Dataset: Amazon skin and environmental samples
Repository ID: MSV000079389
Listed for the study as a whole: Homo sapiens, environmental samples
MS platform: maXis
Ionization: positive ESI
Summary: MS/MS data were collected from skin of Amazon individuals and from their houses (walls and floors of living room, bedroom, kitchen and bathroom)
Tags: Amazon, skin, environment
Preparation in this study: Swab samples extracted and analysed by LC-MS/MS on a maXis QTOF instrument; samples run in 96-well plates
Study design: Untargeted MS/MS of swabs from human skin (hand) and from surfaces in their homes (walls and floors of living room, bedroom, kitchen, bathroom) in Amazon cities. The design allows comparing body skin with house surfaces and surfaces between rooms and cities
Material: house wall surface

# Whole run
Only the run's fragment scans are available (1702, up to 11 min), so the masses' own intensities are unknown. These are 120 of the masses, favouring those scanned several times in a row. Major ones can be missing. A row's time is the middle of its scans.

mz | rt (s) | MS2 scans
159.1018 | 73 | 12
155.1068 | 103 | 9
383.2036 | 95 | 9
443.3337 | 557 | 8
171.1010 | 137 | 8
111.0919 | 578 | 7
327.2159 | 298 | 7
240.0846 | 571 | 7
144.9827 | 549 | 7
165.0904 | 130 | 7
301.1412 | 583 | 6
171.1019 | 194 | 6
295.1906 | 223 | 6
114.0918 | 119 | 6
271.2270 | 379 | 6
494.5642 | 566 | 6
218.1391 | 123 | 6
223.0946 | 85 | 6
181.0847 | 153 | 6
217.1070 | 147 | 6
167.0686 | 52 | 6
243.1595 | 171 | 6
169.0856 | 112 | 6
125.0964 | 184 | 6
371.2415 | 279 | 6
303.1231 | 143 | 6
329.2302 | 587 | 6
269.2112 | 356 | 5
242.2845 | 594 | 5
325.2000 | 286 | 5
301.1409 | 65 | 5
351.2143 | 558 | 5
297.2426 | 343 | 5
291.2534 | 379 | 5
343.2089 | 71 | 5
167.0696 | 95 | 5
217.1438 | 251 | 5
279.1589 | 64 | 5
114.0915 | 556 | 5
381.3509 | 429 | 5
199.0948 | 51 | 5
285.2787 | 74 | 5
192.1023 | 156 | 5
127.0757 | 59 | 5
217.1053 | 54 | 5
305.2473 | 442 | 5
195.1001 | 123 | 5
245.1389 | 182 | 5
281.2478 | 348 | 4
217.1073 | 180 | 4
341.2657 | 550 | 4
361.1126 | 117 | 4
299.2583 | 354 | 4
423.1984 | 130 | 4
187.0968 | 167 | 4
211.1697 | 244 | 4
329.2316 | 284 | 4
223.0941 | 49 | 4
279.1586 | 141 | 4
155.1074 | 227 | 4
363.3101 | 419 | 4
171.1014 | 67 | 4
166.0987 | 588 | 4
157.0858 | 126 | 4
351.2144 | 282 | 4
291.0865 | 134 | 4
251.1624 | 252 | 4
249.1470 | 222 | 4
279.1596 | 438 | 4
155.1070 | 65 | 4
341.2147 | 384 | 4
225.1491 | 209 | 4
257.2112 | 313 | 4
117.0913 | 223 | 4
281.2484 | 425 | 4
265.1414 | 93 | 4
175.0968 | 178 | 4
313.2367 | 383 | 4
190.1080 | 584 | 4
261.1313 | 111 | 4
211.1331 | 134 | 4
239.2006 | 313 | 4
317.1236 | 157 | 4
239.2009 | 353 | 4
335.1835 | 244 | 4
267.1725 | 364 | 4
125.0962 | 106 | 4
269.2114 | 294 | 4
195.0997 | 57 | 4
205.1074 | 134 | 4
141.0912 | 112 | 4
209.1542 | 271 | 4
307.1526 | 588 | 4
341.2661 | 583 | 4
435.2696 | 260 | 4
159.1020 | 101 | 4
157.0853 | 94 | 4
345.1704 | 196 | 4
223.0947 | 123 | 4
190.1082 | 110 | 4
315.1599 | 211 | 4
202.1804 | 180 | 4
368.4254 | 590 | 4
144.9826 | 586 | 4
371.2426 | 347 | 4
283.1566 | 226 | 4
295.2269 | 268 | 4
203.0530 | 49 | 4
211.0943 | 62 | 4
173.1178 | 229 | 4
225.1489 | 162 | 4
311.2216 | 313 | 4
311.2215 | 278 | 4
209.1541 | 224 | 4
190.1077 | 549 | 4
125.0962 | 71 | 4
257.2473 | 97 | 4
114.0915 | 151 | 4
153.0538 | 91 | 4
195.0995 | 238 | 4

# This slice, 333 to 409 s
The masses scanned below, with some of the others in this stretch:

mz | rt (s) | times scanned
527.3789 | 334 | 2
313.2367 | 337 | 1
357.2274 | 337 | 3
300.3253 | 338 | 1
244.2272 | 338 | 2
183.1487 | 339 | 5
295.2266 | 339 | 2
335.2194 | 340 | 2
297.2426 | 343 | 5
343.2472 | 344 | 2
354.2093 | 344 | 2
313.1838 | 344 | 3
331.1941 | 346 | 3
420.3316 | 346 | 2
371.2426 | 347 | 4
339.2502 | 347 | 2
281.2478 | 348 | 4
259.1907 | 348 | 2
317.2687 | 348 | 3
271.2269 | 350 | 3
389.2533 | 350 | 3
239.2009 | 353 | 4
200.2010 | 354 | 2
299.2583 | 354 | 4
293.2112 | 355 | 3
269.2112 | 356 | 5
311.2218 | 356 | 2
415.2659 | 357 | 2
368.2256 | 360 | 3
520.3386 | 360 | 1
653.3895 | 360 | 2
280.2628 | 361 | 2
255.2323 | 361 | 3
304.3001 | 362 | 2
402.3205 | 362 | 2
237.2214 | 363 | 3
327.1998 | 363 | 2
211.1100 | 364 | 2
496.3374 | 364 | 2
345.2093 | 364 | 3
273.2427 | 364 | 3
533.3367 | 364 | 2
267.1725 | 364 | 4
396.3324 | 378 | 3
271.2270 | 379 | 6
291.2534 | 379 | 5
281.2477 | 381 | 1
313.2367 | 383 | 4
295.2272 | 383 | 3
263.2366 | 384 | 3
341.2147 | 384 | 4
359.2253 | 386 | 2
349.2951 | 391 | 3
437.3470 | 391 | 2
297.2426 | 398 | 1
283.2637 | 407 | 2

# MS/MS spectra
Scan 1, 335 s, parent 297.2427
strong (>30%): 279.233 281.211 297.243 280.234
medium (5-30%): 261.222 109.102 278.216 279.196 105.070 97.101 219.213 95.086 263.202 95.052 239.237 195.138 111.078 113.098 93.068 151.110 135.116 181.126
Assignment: The ion is C18H33O3+.
Assigned peaks:
- m/z 297.243 precursor
- m/z 281.211 C17H29O3+
- m/z 279.233 C18H31O2+
- m/z 263.202 C17H27O2+
- m/z 261.222 C18H29O+
- m/z 239.237 C16H31O+
- m/z 195.138 C12H19O2+
- m/z 135.116 C10H15+
- m/z 109.102 C8H13+
- m/z 105.070 C8H9+
- m/z 97.101 C7H13+
- m/z 95.086 C7H11+

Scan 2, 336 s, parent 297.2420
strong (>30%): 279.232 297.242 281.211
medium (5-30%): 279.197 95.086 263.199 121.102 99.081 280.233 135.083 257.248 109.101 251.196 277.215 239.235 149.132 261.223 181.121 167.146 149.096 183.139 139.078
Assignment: The ion is C18H33O3+.
Assigned peaks:
- m/z 297.242 precursor
- m/z 281.211 C17H29O3+
- m/z 279.232 C18H31O2+
- m/z 263.199 C17H27O2+
- m/z 261.223 C18H29O+
- m/z 183.139 C11H19O2+
- m/z 181.121 C11H17O2+
- m/z 149.132 C11H17+
- m/z 149.096 C10H13O+
- m/z 121.102 C9H13+
- m/z 109.101 C8H13+
- m/z 99.081 C6H11O+
- m/z 95.086 C7H11+

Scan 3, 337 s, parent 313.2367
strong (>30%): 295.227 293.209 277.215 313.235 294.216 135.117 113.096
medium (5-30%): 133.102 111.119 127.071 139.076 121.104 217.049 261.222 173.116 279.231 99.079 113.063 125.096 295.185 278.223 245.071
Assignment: Best ion formula, uncertain: C18H33O4+.

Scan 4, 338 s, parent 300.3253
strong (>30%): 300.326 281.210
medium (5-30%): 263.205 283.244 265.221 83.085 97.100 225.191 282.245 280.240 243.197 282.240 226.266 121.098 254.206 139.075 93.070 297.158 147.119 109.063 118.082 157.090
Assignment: By mass alone: 93.070 C7H9+, 83.085 C6H11+.

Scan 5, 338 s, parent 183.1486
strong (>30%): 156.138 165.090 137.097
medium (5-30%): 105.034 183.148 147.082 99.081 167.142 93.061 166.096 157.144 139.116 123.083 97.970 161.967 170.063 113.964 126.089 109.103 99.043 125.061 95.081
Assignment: The ion is C10H19N2O+. This scan alone may not settle the call. Some main peaks are unassigned, so the spectrum may be mixed.

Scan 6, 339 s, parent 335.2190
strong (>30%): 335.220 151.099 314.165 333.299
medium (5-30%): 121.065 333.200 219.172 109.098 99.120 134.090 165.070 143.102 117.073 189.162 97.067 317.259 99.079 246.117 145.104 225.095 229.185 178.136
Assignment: Best ion formula, uncertain: C18H32NaO4+. This scan alone may not settle the call. Some main peaks are unassigned, so the spectrum may be mixed.

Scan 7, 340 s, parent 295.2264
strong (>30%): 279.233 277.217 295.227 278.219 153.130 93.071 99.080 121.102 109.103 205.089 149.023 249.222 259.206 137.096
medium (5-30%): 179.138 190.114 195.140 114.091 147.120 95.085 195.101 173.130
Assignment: The ion is C18H31O3+.

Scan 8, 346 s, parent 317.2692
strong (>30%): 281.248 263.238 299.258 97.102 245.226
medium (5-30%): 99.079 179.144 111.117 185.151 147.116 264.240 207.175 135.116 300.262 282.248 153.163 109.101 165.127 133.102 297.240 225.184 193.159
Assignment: Ion C18H37O4+, likely [M+H]+ of C18H36O4; structure open.
Chance of each structure for C18H36O4 [M+H]+:
- 9,10-Dihydroxystearic acid, CCCCCCCCC(O)C(O)CCCCCCCC(=O)O (16%)
- 9,12-dihydroxy stearic acid, CCCCCCC(O)CCC(O)CCCCCCCC(=O)O (4%)
- 10,13-dihydroxyoctadecanoic acid, CCCCCC(O)CCC(O)CCCCCCCCC(=O)O (4%)
- 10,18-dihydroxyoctadecanoic acid, O=C(O)CCCCCCCCC(O)CCCCCCCCO (3%)
- 3,18-dihydroxyoctadecanoate, O=C(O)CC(O)CCCCCCCCCCCCCCCO (3%)
- other (70%)
Assigned peaks:
- m/z 299.258 C18H35O3+
- m/z 281.248 C18H33O2+
- m/z 263.238 C18H31O+
- m/z 245.226 C18H29+
- m/z 165.127 C11H17O+
- m/z 153.163 C11H21+
- m/z 147.116 C11H15+
- m/z 135.116 C10H15+
- m/z 133.102 C10H13+
- m/z 111.117 C8H15+
- m/z 109.101 C8H13+
- m/z 97.102 C7H13+

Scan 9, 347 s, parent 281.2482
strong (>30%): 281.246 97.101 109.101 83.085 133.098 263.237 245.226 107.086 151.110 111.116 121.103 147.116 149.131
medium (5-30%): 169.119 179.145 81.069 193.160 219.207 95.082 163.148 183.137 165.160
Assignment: Elutes with scan 8, and together they fit one molecule, C18H36O4, as [M+H]+ there and [M+H-2H2O]+ here. The ion is then C18H33O2+.
Assigned peaks:
- m/z 281.246 precursor
- m/z 263.237 C18H31O+
- m/z 245.226 C18H29+
- m/z 193.160 C13H21O+
- m/z 183.137 C11H19O2+
- m/z 163.148 C12H19+
- m/z 147.116 C11H15+
- m/z 111.116 C8H15+
- m/z 109.101 C8H13+
- m/z 107.086 C8H11+
- m/z 97.101 C7H13+
- m/z 83.085 C6H11+
- m/z 81.069 C6H9+

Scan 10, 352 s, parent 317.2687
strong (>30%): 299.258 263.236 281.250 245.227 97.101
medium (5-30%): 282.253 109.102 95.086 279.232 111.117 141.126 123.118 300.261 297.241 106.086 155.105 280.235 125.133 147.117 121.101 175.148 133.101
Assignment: Ion C18H37O4+, likely [M+H]+ of C18H36O4; structure open.
Chance of each structure for C18H36O4 [M+H]+:
- 9,10-Dihydroxystearic acid, CCCCCCCCC(O)C(O)CCCCCCCC(=O)O (11%)
- 10,13-dihydroxyoctadecanoic acid, CCCCCC(O)CCC(O)CCCCCCCCC(=O)O (8%)
- 8,11-dihydroxyoctadecanoic acid, CCCCCCCC(O)CCC(O)CCCCCCC(=O)O (6%)
- 10,12-dihydroxyoctadecanoic acid, CCCCCCC(O)CC(O)CCCCCCCCC(=O)O (6%)
- 9,12-dihydroxy stearic acid, CCCCCCC(O)CCC(O)CCCCCCCC(=O)O (5%)
- other (64%)
Assigned peaks:
- m/z 299.258 C18H35O3+
- m/z 263.236 C18H31O+
- m/z 245.227 C18H29+
- m/z 147.117 C11H15+
- m/z 133.101 C10H13+
- m/z 125.133 C9H17+
- m/z 123.118 C9H15+
- m/z 121.101 C9H13+
- m/z 111.117 C8H15+
- m/z 109.102 C8H13+
- m/z 97.101 C7H13+
- m/z 95.086 C7H11+

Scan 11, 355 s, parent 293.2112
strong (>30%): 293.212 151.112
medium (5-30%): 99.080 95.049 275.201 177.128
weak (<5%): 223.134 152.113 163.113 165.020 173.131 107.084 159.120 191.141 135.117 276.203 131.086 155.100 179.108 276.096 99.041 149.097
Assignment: The ion is C18H29O3+.
Assigned peaks:
- m/z 293.212 precursor
- m/z 275.201 C18H27O2+
- m/z 223.134 C13H19O3+
- m/z 177.128 C12H17O+
- m/z 163.113 C11H15O+
- m/z 151.112 C10H15O+
- m/z 135.117 C10H15+
- m/z 131.086 C10H11+
- m/z 99.080 C6H11O+
- m/z 95.049 C6H7O+

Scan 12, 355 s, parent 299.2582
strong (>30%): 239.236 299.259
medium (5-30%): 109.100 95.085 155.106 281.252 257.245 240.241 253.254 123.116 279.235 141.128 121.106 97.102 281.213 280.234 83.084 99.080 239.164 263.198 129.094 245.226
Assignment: The ion is C18H35O3+.
Chance of each structure for C18H34O3 [M+H]+:
- FA 18:1+1O, CCCCCCCCC1OC1CCCCCCCC(=O)O (24%)
- 10-Oxooctadecanoic acid, CCCCCCCCC(=O)CCCCCCCCC(=O)O (9%)
- other (67%)
Assigned peaks:
- m/z 299.259 precursor
- m/z 253.254 C17H33O+
- m/z 245.226 C18H29+
- m/z 239.236 C16H31O+
- m/z 155.106 C9H15O2+
- m/z 141.128 C9H17O+
- m/z 123.116 C9H15+
- m/z 109.100 C8H13+
- m/z 99.080 C6H11O+
- m/z 97.102 C7H13+
- m/z 95.085 C7H11+

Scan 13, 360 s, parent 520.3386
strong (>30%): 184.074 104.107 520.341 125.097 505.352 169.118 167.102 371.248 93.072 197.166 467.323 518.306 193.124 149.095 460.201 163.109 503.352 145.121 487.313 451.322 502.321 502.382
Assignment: Level 3: LPC 18:2 | C26H50NO7P | [M+H]+. The chain is known only by its carbons and double bonds.
Assigned peaks:
- m/z 520.341 precursor
- m/z 184.074 C5H15NO4P+
- m/z 149.095 C10H13O+
- m/z 125.097 C8H13O+
- m/z 104.107 C5H14NO+

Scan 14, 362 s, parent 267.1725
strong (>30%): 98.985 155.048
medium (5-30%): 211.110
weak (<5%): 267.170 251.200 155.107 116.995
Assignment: The ion is C12H28O4P+. May be an in-source fragment.
Assigned peaks:
- m/z 267.170 precursor
- m/z 211.110 C8H20O4P+
- m/z 155.048 C4H12O4P+
- m/z 98.985 H4O4P+

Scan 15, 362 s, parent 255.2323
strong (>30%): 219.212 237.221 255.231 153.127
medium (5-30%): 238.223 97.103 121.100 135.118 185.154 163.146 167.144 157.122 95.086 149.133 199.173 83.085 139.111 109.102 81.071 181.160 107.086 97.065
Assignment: The ion is C16H31O2+.
Assigned peaks:
- m/z 255.231 precursor
- m/z 237.221 C16H29O+
- m/z 219.212 C16H27+
- m/z 185.154 C11H21O2+
- m/z 167.144 C11H19O+
- m/z 157.122 C9H17O2+
- m/z 153.127 C10H17O+
- m/z 139.111 C9H15O+
- m/z 135.118 C10H15+
- m/z 109.102 C8H13+
- m/z 107.086 C8H11+
- m/z 97.065 C6H9O+
- m/z 95.086 C7H11+
- m/z 83.085 C6H11+

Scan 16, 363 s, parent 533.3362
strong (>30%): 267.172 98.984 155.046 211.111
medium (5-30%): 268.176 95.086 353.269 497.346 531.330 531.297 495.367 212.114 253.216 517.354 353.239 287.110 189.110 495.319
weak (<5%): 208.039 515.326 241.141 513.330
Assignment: The ion is C24H55O8P2+. Class: Organic phosphoric acids and derivatives.
Assigned peaks:
- m/z 515.326 C24H53O7P2+
- m/z 353.269 C21H37O4+
- m/z 353.239 C17H39O3P2+
- m/z 267.172 C12H28O4P+
- m/z 253.216 C16H29O2+
- m/z 155.046 C4H12O4P+
- m/z 98.984 H4O4P+
- m/z 95.086 C7H11+

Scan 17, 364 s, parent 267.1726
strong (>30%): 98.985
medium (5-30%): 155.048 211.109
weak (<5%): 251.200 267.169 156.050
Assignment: The ion is C12H28O4P+. May be an in-source fragment.
Assigned peaks:
- m/z 267.169 precursor
- m/z 211.109 C8H20O4P+
- m/z 155.048 C4H12O4P+
- m/z 98.985 H4O4P+

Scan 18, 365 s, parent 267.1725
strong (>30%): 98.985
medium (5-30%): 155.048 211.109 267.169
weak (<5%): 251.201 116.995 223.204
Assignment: The ion is C12H28O4P+. May be an in-source fragment.
Assigned peaks:
- m/z 267.169 precursor
- m/z 211.109 C8H20O4P+
- m/z 155.048 C4H12O4P+
- m/z 98.985 H4O4P+

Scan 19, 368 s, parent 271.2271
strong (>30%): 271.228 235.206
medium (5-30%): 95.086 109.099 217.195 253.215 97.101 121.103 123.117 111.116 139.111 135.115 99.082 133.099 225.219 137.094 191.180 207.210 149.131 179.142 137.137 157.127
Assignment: The ion is C16H31O3+.
Assigned peaks:
- m/z 271.228 precursor
- m/z 253.215 C16H29O2+
- m/z 235.206 C16H27O+
- m/z 217.195 C16H25+
- m/z 207.210 C15H27+
- m/z 191.180 C14H23+
- m/z 139.111 C9H15O+
- m/z 123.117 C9H15+
- m/z 111.116 C8H15+
- m/z 97.101 C7H13+
- m/z 95.086 C7H11+

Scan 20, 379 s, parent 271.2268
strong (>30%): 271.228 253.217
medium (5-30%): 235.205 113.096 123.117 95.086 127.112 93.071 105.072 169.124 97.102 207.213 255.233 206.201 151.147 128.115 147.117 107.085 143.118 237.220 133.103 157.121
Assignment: The ion is C16H31O3+.
Assigned peaks:
- m/z 271.228 precursor
- m/z 253.217 C16H29O2+
- m/z 235.205 C16H27O+
- m/z 151.147 C11H19+
- m/z 147.117 C11H15+
- m/z 127.112 C8H15O+
- m/z 123.117 C9H15+
- m/z 113.096 C7H13O+
- m/z 107.085 C8H11+
- m/z 97.102 C7H13+
- m/z 95.086 C7H11+

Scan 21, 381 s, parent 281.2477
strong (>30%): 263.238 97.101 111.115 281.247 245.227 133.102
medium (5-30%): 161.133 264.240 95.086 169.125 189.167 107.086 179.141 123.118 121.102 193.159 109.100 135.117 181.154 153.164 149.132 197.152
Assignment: The ion is C18H33O2+.
Assigned peaks:
- m/z 281.247 precursor
- m/z 263.238 C18H31O+
- m/z 245.227 C18H29+
- m/z 193.159 C13H21O+
- m/z 153.164 C11H21+
- m/z 149.132 C11H17+
- m/z 135.117 C10H15+
- m/z 123.118 C9H15+
- m/z 109.100 C8H13+
- m/z 107.086 C8H11+
- m/z 97.101 C7H13+
- m/z 95.086 C7H11+

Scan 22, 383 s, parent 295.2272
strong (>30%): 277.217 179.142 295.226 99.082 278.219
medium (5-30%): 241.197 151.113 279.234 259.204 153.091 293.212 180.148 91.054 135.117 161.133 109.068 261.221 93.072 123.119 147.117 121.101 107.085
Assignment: The ion is C18H31O3+.
Assigned peaks:
- m/z 295.226 precursor
- m/z 277.217 C18H29O2+
- m/z 259.204 C18H27O+
- m/z 179.142 C12H19O+
- m/z 161.133 C12H17+
- m/z 153.091 C9H13O2+
- m/z 147.117 C11H15+
- m/z 135.117 C10H15+
- m/z 121.101 C9H13+
- m/z 107.085 C8H11+
- m/z 99.082 C6H11O+
- m/z 91.054 C7H7+

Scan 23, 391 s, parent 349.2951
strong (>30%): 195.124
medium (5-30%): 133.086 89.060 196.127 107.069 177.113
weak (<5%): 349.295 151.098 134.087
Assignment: Ion C19H41O5+, likely [M+H]+ of C19H40O5; structure open. Class: Organooxygen compounds.
Chance of each structure for C19H40O5 [M+H]+:
- 2-[2-[2-(2-undecoxyethoxy)ethoxy]ethoxy]ethanol, CCCCCCCCCCCOCCOCCOCCOCCO (7%)
- 2-[2-[2-(2-undecan-2-yloxyethoxy)ethoxy]ethoxy]ethanol, CCCCCCCCCC(C)OCCOCCOCCOCCO (6%)
- other (87%)
Assigned peaks:
- m/z 195.124 C8H19O5+
- m/z 107.069 C4H11O3+

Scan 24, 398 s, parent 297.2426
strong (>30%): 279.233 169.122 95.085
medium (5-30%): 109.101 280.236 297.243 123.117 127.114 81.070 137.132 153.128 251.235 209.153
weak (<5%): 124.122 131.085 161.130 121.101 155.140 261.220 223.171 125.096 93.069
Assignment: The ion is C18H33O3+.
Assigned peaks:
- m/z 297.243 precursor
- m/z 279.233 C18H31O2+
- m/z 209.153 C13H21O2+
- m/z 169.122 C10H17O2+
- m/z 153.128 C10H17O+
- m/z 137.132 C10H17+
- m/z 131.085 C10H11+
- m/z 123.117 C9H15+
- m/z 121.101 C9H13+
- m/z 109.101 C8H13+
- m/z 95.085 C7H11+
- m/z 81.070 C6H9+

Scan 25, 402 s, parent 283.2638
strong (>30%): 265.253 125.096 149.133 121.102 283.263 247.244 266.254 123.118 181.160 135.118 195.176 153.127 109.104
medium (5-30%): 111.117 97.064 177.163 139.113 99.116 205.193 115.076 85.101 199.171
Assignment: The ion is C18H35O2+.
Assigned peaks:
- m/z 283.263 precursor
- m/z 265.253 C18H33O+
- m/z 181.160 C12H21O+
- m/z 153.127 C10H17O+
- m/z 149.133 C11H17+
- m/z 139.113 C9H15O+
- m/z 125.096 C8H13O+
- m/z 123.118 C9H15+
- m/z 121.102 C9H13+
- m/z 115.076 C6H11O2+
- m/z 111.117 C8H15+
- m/z 99.116 C7H15+
- m/z 97.064 C6H9O+
- m/z 85.101 C6H13+

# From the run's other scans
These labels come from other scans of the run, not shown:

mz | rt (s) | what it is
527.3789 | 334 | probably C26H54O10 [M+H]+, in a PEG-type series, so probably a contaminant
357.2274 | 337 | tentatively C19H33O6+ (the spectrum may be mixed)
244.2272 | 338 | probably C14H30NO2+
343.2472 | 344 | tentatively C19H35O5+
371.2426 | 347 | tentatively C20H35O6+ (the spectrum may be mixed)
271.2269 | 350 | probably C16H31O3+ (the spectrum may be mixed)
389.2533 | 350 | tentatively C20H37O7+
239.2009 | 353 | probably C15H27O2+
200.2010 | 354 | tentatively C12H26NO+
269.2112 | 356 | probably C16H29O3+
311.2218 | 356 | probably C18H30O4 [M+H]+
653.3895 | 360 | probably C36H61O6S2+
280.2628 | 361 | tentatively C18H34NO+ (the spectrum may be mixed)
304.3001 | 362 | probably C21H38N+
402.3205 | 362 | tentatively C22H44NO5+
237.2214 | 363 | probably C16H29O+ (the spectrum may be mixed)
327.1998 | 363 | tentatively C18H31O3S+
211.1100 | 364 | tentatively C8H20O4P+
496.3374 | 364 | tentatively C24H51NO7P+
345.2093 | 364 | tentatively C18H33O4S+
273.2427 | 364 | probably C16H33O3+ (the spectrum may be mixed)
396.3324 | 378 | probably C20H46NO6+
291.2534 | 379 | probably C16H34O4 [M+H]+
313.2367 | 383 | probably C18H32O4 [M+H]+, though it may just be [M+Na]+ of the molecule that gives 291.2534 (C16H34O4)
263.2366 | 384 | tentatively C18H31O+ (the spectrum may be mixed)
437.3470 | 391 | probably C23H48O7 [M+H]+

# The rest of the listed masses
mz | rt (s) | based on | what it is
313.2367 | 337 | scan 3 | tentatively C18H33O4+
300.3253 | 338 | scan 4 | unknown
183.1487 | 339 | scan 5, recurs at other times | probably C10H19N2O+ (the spectrum may be mixed) (perhaps background, or a peak's tail)
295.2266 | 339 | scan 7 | probably C18H31O3+
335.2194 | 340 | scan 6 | tentatively C18H32NaO4+ (the spectrum may be mixed)
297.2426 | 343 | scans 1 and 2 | C18H33O3+
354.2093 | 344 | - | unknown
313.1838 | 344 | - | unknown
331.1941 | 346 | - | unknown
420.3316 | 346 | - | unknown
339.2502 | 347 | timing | probably [M+Na]+ of the molecule that gives 317.2687 (C18H36O4)
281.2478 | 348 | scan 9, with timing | probably [M+H-2H2O]+ of the molecule that gives 317.2687 (C18H36O4)
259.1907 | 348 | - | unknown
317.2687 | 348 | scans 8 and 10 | probably C18H36O4 [M+H]+
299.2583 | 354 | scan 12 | C18H35O3+
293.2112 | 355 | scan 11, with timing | probably [M+H-H2O]+ of the molecule that gives 311.2218 (C18H30O4)
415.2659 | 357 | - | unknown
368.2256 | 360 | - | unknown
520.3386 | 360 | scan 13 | LPC 18:2, C26H50NO7P [M+H]+
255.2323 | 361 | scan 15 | C16H31O2+
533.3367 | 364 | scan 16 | C24H55O8P2+
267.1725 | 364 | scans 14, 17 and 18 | C12H28O4P+
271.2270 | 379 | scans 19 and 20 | C16H31O3+
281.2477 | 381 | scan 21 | C18H33O2+
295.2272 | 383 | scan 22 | C18H31O3+
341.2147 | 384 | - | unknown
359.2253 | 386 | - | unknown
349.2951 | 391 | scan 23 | probably C19H40O5 [M+H]+
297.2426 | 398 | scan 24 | C18H33O3+
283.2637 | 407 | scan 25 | C18H35O2+

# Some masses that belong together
- At 348 s, 3 masses probably come from one molecule, C18H36O4: 317.2687 [M+H]+, 339.2502 [M+Na]+ and 281.2478 [M+H-2H2O]+.
- At 356 s, 2 masses probably come from one molecule, C18H30O4: 311.2218 [M+H]+ and 293.2112 [M+H-H2O]+.